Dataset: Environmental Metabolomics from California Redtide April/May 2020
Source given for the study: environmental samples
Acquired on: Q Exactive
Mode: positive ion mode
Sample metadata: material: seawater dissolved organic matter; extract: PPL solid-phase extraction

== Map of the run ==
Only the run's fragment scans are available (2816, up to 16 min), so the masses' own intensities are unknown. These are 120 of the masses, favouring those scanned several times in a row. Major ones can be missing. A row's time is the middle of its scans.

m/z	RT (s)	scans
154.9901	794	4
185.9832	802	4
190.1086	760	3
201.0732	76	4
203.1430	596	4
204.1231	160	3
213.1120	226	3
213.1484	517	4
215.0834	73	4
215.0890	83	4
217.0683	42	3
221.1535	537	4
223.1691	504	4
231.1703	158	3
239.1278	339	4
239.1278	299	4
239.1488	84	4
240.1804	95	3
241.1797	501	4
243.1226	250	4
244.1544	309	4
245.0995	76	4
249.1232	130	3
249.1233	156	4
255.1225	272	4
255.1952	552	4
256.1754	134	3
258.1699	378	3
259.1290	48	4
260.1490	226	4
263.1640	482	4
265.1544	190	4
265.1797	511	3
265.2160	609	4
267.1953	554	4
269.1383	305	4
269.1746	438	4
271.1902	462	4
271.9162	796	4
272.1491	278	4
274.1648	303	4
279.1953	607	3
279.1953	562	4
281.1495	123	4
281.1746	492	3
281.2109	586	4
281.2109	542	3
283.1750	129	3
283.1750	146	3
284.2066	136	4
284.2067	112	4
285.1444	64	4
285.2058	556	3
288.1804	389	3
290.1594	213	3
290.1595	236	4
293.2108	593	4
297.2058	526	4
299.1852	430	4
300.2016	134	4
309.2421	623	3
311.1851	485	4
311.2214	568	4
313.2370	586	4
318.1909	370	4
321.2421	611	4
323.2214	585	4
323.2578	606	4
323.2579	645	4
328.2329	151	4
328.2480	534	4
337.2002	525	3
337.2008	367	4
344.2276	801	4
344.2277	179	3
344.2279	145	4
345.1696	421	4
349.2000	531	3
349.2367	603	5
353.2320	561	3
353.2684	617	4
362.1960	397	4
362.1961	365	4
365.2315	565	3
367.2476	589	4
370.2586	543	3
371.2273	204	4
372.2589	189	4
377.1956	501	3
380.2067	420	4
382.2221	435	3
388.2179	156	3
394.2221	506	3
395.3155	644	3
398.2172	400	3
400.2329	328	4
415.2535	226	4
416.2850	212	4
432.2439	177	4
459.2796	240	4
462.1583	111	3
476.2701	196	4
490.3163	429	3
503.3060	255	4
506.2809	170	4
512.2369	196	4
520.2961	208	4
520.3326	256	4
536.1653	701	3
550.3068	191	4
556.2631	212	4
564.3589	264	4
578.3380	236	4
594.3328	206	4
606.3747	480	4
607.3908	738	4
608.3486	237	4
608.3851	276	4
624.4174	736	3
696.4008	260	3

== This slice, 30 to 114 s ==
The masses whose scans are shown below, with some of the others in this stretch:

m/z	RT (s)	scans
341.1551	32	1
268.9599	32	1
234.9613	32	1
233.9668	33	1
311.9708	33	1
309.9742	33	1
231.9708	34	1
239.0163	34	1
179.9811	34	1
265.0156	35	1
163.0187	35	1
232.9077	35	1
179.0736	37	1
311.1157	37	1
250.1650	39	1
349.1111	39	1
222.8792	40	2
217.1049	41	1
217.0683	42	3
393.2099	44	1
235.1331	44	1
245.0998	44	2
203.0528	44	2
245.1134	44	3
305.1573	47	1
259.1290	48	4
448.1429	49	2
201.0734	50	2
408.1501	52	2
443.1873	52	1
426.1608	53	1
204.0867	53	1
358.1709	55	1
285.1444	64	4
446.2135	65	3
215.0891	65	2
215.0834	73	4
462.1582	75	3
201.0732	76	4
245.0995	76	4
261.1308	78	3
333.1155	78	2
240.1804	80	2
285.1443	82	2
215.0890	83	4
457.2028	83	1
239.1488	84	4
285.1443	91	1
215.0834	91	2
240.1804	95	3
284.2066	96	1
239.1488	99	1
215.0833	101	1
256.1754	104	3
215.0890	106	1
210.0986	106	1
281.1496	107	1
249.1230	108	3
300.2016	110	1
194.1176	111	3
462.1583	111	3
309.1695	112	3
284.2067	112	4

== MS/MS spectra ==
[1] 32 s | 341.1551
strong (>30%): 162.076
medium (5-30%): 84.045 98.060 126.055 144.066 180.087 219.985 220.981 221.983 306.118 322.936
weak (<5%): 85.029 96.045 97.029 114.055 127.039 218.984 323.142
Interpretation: Ion C12H25N2O9+, likely [M+H]+ of C12H24N2O9; structure open.
Annotated peaks:
m/z 180.087 C6H14NO5+
m/z 162.076 C6H12NO4+
m/z 144.066 C6H10NO3+
m/z 127.039 C6H7O3+
m/z 126.055 C6H8NO2+
m/z 98.060 C5H8NO+
m/z 96.045 C5H6NO+
m/z 85.029 C4H5O2+
m/z 84.045 C4H6NO+

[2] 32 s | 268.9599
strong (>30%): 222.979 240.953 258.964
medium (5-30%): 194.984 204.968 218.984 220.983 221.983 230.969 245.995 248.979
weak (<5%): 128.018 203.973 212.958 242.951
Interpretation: Reads as inorganic or metal-containing ion.

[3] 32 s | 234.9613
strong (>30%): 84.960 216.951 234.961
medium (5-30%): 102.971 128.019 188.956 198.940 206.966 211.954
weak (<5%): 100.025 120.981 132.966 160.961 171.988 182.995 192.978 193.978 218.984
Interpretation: Reads as inorganic or metal-containing ion.

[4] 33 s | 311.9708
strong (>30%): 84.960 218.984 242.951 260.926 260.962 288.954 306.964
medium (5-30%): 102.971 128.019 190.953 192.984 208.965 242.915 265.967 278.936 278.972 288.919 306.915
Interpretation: Reads as inorganic or metal-containing ion.

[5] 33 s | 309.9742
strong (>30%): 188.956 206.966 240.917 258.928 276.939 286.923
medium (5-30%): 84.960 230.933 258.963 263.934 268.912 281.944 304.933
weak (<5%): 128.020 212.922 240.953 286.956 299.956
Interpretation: Reads as inorganic or metal-containing ion.

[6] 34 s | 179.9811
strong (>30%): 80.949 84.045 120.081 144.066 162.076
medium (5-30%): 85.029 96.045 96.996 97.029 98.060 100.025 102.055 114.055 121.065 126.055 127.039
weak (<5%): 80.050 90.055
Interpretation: Precursor loses SO3 to 100.025. No confident formula. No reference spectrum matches.

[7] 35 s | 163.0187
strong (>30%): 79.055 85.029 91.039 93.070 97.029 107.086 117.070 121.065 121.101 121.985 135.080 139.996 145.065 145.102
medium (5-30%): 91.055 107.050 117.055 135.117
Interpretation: Small ions: 85.029 C4H5O2+. No confident formula. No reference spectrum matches.

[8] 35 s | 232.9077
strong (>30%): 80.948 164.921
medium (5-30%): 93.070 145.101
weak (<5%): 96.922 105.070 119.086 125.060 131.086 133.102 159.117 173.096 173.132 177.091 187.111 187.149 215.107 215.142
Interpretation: No confident formula. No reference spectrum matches.

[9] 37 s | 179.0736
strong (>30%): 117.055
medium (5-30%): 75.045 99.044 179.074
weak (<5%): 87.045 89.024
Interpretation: Level 3: C7H14O3S | [M+H]+ | [O-]C(=O)CC(O)CC[S+](C)C or isomer. Class: Organic acids and derivatives > Hydroxy acids and derivatives.
Annotated peaks:
m/z 179.074 precursor
m/z 117.055 C5H9O3+ (loss of C2H6S)
m/z 99.044 C5H7O2+
m/z 89.024 C3H5O3+ (loss of C4H10S)
m/z 87.045 C4H7O2+ (loss of C3H8OS)
m/z 75.045 C3H7O2+

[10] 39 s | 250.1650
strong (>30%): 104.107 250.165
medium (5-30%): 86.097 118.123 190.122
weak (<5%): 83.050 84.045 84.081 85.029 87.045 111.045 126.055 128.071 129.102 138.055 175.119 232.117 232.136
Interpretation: Precursor loses C5H8O4 to 118.123, C6H10O4 to 104.107. Small ions: 129.102 C6H13N2O+, 118.123 C6H16NO+, 104.107 C5H14NO+, 87.045 C4H7O2+, 86.097 C5H12N+, 84.081 C5H10N+. No confident formula. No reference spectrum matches.

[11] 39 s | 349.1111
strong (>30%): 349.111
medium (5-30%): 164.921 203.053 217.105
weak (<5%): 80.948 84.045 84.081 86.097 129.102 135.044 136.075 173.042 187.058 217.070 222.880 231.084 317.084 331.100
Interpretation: Precursor loses C5H8O4 to 217.070, C6H10O4 to 203.053, C6H10O5 to 187.058. Small ions: 129.102 C6H13N2O+, 84.081 C5H10N+. No confident formula. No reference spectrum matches.

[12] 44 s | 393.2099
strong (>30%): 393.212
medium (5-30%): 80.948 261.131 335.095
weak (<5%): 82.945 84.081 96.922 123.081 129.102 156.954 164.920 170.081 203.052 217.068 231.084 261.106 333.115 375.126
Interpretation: Small ions: 170.081 C8H12NO3+, 129.102 C6H13N2O+, 84.081 C5H10N+. No confident formula. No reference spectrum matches.

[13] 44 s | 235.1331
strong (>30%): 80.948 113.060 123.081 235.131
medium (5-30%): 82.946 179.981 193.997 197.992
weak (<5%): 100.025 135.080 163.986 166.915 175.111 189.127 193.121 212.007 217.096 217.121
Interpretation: Small ions: 113.060 C6H9O2+. No confident formula. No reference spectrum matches.

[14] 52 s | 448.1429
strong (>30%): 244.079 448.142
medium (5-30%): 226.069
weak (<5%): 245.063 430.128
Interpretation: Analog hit: N-Acetylmuramic Acid | CC(=O)NC1C(O)OC(CO)C(O)C1OC(C)C(=O)O | [M+Na]+ | delta +132.0423 | +C5H8O4. Ion C16H27NNaO12+, neutral C16H27NO12. The link is tentative.
Annotated peaks:
m/z 448.142 precursor
m/z 245.063 C8H14NaO7+
m/z 244.079 C8H15NNaO6+
m/z 226.069 C8H13NNaO5+

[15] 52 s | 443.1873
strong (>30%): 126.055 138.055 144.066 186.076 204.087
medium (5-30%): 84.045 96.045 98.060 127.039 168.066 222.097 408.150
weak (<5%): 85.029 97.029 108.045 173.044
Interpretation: Appears at about the same time as scan 14, and the two masses fit one molecule, C16H27NO12, as [M+Na]+ there and [M+NH4]+ here. That would make the ion C16H31N2O12+.
Annotated peaks:
m/z 222.097 C8H16NO6+
m/z 204.087 C8H14NO5+
m/z 186.076 C8H12NO4+
m/z 168.066 C8H10NO3+
m/z 144.066 C6H10NO3+
m/z 138.055 C7H8NO2+
m/z 127.039 C6H7O3+
m/z 126.055 C6H8NO2+
m/z 98.060 C5H8NO+
m/z 96.045 C5H6NO+
m/z 84.045 C4H6NO+

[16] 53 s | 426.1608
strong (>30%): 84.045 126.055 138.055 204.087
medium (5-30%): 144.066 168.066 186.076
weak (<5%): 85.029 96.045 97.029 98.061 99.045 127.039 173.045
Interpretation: Elutes with scan 14, and together they fit one molecule, C16H27NO12, as [M+Na]+ there and [M+H]+ here. That would make the ion C16H28NO12+.
Annotated peaks:
m/z 204.087 C8H14NO5+
m/z 186.076 C8H12NO4+
m/z 168.066 C8H10NO3+
m/z 144.066 C6H10NO3+
m/z 138.055 C7H8NO2+
m/z 127.039 C6H7O3+
m/z 126.055 C6H8NO2+
m/z 98.061 C5H8NO+
m/z 96.045 C5H6NO+
m/z 84.045 C4H6NO+

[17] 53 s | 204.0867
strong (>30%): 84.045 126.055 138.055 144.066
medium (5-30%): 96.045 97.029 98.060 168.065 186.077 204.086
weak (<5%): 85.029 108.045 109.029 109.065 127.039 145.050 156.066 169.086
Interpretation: Ion formula C8H14NO5+; adduct and structure open. Class: Organooxygen compounds.
Annotated peaks:
m/z 204.086 precursor
m/z 186.077 C8H12NO4+ (loss of H2O)
m/z 168.065 C8H10NO3+ (loss of 2 H2O)
m/z 144.066 C6H10NO3+ (loss of C2H4O2)
m/z 138.055 C7H8NO2+
m/z 127.039 C6H7O3+ (loss of C2H7NO2)
m/z 126.055 C6H8NO2+ (loss of C2H6O3)
m/z 98.060 C5H8NO+
m/z 97.029 C5H5O2+
m/z 96.045 C5H6NO+
m/z 84.045 C4H6NO+

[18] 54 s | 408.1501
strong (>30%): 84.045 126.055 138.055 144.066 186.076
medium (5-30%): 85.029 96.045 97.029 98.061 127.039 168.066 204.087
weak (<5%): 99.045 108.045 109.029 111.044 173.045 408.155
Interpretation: Ion formula C16H26NO11+; adduct and structure open. Class: Organooxygen compounds.
Annotated peaks:
m/z 408.155 precursor
m/z 204.087 C8H14NO5+
m/z 186.076 C8H12NO4+
m/z 173.045 C7H9O5+
m/z 168.066 C8H10NO3+
m/z 144.066 C6H10NO3+
m/z 138.055 C7H8NO2+
m/z 127.039 C6H7O3+
m/z 126.055 C6H8NO2+
m/z 111.044 C6H7O2+
m/z 108.045 C6H6NO+
m/z 99.045 C5H7O2+
m/z 98.061 C5H8NO+
m/z 97.029 C5H5O2+
m/z 96.045 C5H6NO+
m/z 85.029 C4H5O2+
m/z 84.045 C4H6NO+

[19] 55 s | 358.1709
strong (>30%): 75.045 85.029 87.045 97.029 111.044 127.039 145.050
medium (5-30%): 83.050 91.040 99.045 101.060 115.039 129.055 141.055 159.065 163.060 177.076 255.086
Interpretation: Ion C13H28NO10+, likely [M+NH4]+ of C13H24O10; structure open. Class: Organooxygen compounds.
Annotated peaks:
m/z 255.086 C12H15O6+
m/z 177.076 C7H13O5+
m/z 163.060 C6H11O5+
m/z 159.065 C7H11O4+
m/z 145.050 C6H9O4+
m/z 141.055 C7H9O3+
m/z 129.055 C6H9O3+
m/z 127.039 C6H7O3+
m/z 115.039 C5H7O3+
m/z 111.044 C6H7O2+
m/z 101.060 C5H9O2+
m/z 99.045 C5H7O2+
m/z 97.029 C5H5O2+
m/z 91.040 C3H7O3+
m/z 87.045 C4H7O2+
m/z 85.029 C4H5O2+
m/z 83.050 C5H7O+
m/z 75.045 C3H7O2+

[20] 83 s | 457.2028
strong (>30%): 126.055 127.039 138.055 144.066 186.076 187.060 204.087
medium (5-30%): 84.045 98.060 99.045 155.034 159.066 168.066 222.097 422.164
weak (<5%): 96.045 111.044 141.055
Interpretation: Ion C17H33N2O12+, likely [M+NH4]+ of C17H29NO12; structure open. Class: Organooxygen compounds.
Annotated peaks:
m/z 222.097 C8H16NO6+
m/z 204.087 C8H14NO5+
m/z 187.060 C8H11O5+
m/z 186.076 C8H12NO4+
m/z 168.066 C8H10NO3+
m/z 159.066 C7H11O4+
m/z 155.034 C7H7O4+
m/z 144.066 C6H10NO3+
m/z 138.055 C7H8NO2+
m/z 127.039 C6H7O3+
m/z 126.055 C6H8NO2+
m/z 111.044 C6H7O2+
m/z 99.045 C5H7O2+
m/z 98.060 C5H8NO+
m/z 96.045 C5H6NO+
m/z 84.045 C4H6NO+

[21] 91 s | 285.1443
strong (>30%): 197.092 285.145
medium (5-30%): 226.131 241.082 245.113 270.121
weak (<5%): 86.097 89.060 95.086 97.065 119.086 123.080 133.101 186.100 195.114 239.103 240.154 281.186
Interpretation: Ion C13H21N2O5+, likely [M+H]+ of C13H20N2O5; structure open. Class: Carboxylic acids and derivatives.
Annotated peaks:
m/z 285.145 precursor
m/z 270.121 C12H18N2O5+•
m/z 245.113 C10H17N2O5+ (loss of C3H4)
m/z 241.082 C10H13N2O5+ (loss of C3H8)
m/z 239.103 C11H15N2O4+ (loss of C2H6O)
m/z 226.131 C11H18N2O3+•
m/z 197.092 C9H13N2O3+ (loss of C4H8O2)
m/z 195.114 C10H15N2O2+ (loss of C3H6O3)
m/z 119.086 C9H11+
m/z 97.065 C6H9O+
m/z 95.086 C7H11+
m/z 89.060 C4H9O2+
m/z 86.097 C5H12N+
Candidates for C13H20N2O5 [M+H]+, with the chance of each:
0.47 Palythene, CC=CNC1=C(OC)C(=NCC(=O)O)CC(O)(CO)C1
0.53 something else

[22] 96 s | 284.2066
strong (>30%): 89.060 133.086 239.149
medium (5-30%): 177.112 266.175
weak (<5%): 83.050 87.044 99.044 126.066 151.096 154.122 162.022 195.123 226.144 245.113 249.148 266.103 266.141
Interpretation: Ion C12H30NO6+, likely [M+NH4]+ of C12H26O6; structure open. Class: Organooxygen compounds.
Annotated peaks:
m/z 239.149 C10H23O6+ (loss of C2H7N)
m/z 154.122 C9H16NO+
m/z 151.096 C6H15O4+
m/z 89.060 C4H9O2+
Candidates for C12H26O6 [M+NH4]+, with the chance of each:
0.41 3,6,9,12,15-Pentaoxaheptadecan-1-ol, CCOCCOCCOCCOCCOCCO
0.59 something else

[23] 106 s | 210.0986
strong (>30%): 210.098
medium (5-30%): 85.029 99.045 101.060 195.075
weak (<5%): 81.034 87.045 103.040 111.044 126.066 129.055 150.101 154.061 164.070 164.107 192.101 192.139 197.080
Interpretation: Ion C8H12N5O2+, likely [M+H]+ of C8H11N5O2; structure open.
Annotated peaks:
m/z 210.098 precursor
m/z 195.075 C7H9N5O2+•
m/z 154.061 C6H8N3O2+ (loss of C2H4N2)
m/z 126.066 C5H8N3O+ (loss of C3H4N2O)
m/z 101.060 C5H9O2+
m/z 99.045 C5H7O2+
m/z 87.045 C4H7O2+
m/z 85.029 C4H5O2+
m/z 81.034 C5H5O+

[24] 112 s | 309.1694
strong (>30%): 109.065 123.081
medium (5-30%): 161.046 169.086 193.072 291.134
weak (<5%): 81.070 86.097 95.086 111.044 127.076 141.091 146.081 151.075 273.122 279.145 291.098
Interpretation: Ion formula C17H25O5+; adduct and structure open.
Annotated peaks:
m/z 169.086 C9H13O3+
m/z 161.046 C6H9O5+
m/z 141.091 C8H13O2+
m/z 109.065 C7H9O+
m/z 81.070 C6H9+

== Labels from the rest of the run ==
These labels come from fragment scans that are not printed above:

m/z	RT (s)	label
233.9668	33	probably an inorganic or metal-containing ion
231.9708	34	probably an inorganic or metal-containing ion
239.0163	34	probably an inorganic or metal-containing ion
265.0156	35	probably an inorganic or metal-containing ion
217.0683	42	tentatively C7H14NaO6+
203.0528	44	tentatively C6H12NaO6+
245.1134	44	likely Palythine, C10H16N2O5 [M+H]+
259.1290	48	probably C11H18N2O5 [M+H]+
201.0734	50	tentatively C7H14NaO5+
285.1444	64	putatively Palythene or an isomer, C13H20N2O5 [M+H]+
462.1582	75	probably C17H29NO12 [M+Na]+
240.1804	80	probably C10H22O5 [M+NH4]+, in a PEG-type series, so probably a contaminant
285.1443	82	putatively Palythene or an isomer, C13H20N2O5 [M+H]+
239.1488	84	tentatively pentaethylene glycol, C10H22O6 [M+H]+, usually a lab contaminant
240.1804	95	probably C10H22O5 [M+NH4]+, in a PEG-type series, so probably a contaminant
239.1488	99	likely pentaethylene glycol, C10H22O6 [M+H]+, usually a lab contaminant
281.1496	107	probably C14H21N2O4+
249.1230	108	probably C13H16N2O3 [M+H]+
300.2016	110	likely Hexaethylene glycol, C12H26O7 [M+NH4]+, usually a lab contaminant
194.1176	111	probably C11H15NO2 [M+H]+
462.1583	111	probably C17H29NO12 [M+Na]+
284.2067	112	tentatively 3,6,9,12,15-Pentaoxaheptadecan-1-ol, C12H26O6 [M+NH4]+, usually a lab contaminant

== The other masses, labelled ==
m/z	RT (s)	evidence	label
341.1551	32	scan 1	probably C12H24N2O9 [M+H]+
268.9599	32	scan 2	probably an inorganic or metal-containing ion
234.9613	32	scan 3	probably an inorganic or metal-containing ion
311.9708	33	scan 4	probably an inorganic or metal-containing ion
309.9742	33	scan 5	probably an inorganic or metal-containing ion
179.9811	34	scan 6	unassigned
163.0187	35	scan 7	unassigned
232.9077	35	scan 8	unassigned
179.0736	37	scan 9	tentatively C[S+](C)CCC(O)CC(=O)[O-] or an isomer, C7H14O3S [M+H]+
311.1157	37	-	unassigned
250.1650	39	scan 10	unassigned
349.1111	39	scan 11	unassigned
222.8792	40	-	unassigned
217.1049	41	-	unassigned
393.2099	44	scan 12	unassigned
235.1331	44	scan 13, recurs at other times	unassigned (perhaps background, or a peak's tail)
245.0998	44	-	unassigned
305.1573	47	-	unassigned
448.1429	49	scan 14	probably C16H27NO12 [M+Na]+
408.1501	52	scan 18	C16H26NO11+
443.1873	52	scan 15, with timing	probably [M+NH4]+ of the molecule that gives 448.1429 (C16H27NO12)
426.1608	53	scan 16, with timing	probably [M+H]+ of the molecule that gives 448.1429 (C16H27NO12)
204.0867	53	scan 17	C8H14NO5+
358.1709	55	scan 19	probably C13H24O10 [M+NH4]+
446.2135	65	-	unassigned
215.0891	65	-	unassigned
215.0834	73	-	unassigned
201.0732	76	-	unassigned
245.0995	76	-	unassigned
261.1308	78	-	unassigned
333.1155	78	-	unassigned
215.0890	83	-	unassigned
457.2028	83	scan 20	probably C17H29NO12 [M+NH4]+
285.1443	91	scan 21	probably C13H20N2O5 [M+H]+
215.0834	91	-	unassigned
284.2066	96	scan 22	probably C12H26O6 [M+NH4]+, in a PEG-type series, so probably a contaminant
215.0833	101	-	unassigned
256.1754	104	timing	probably [M+NH4]+ of the molecule that gives 239.1488 (likely pentaethylene glycol), usually a lab contaminant
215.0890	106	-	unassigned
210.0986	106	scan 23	probably C8H11N5O2 [M+H]+
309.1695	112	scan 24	C17H25O5+

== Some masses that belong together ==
- At 49 s, 3 masses probably come from one molecule, C16H27NO12: 448.1429 [M+Na]+, 426.1608 [M+H]+ and 443.1873 [M+NH4]+.
- At 99 s, 2 masses probably come from one molecule, likely pentaethylene glycol (C10H22O6), usually a lab contaminant: 239.1488 [M+H]+ and 256.1754 [M+NH4]+.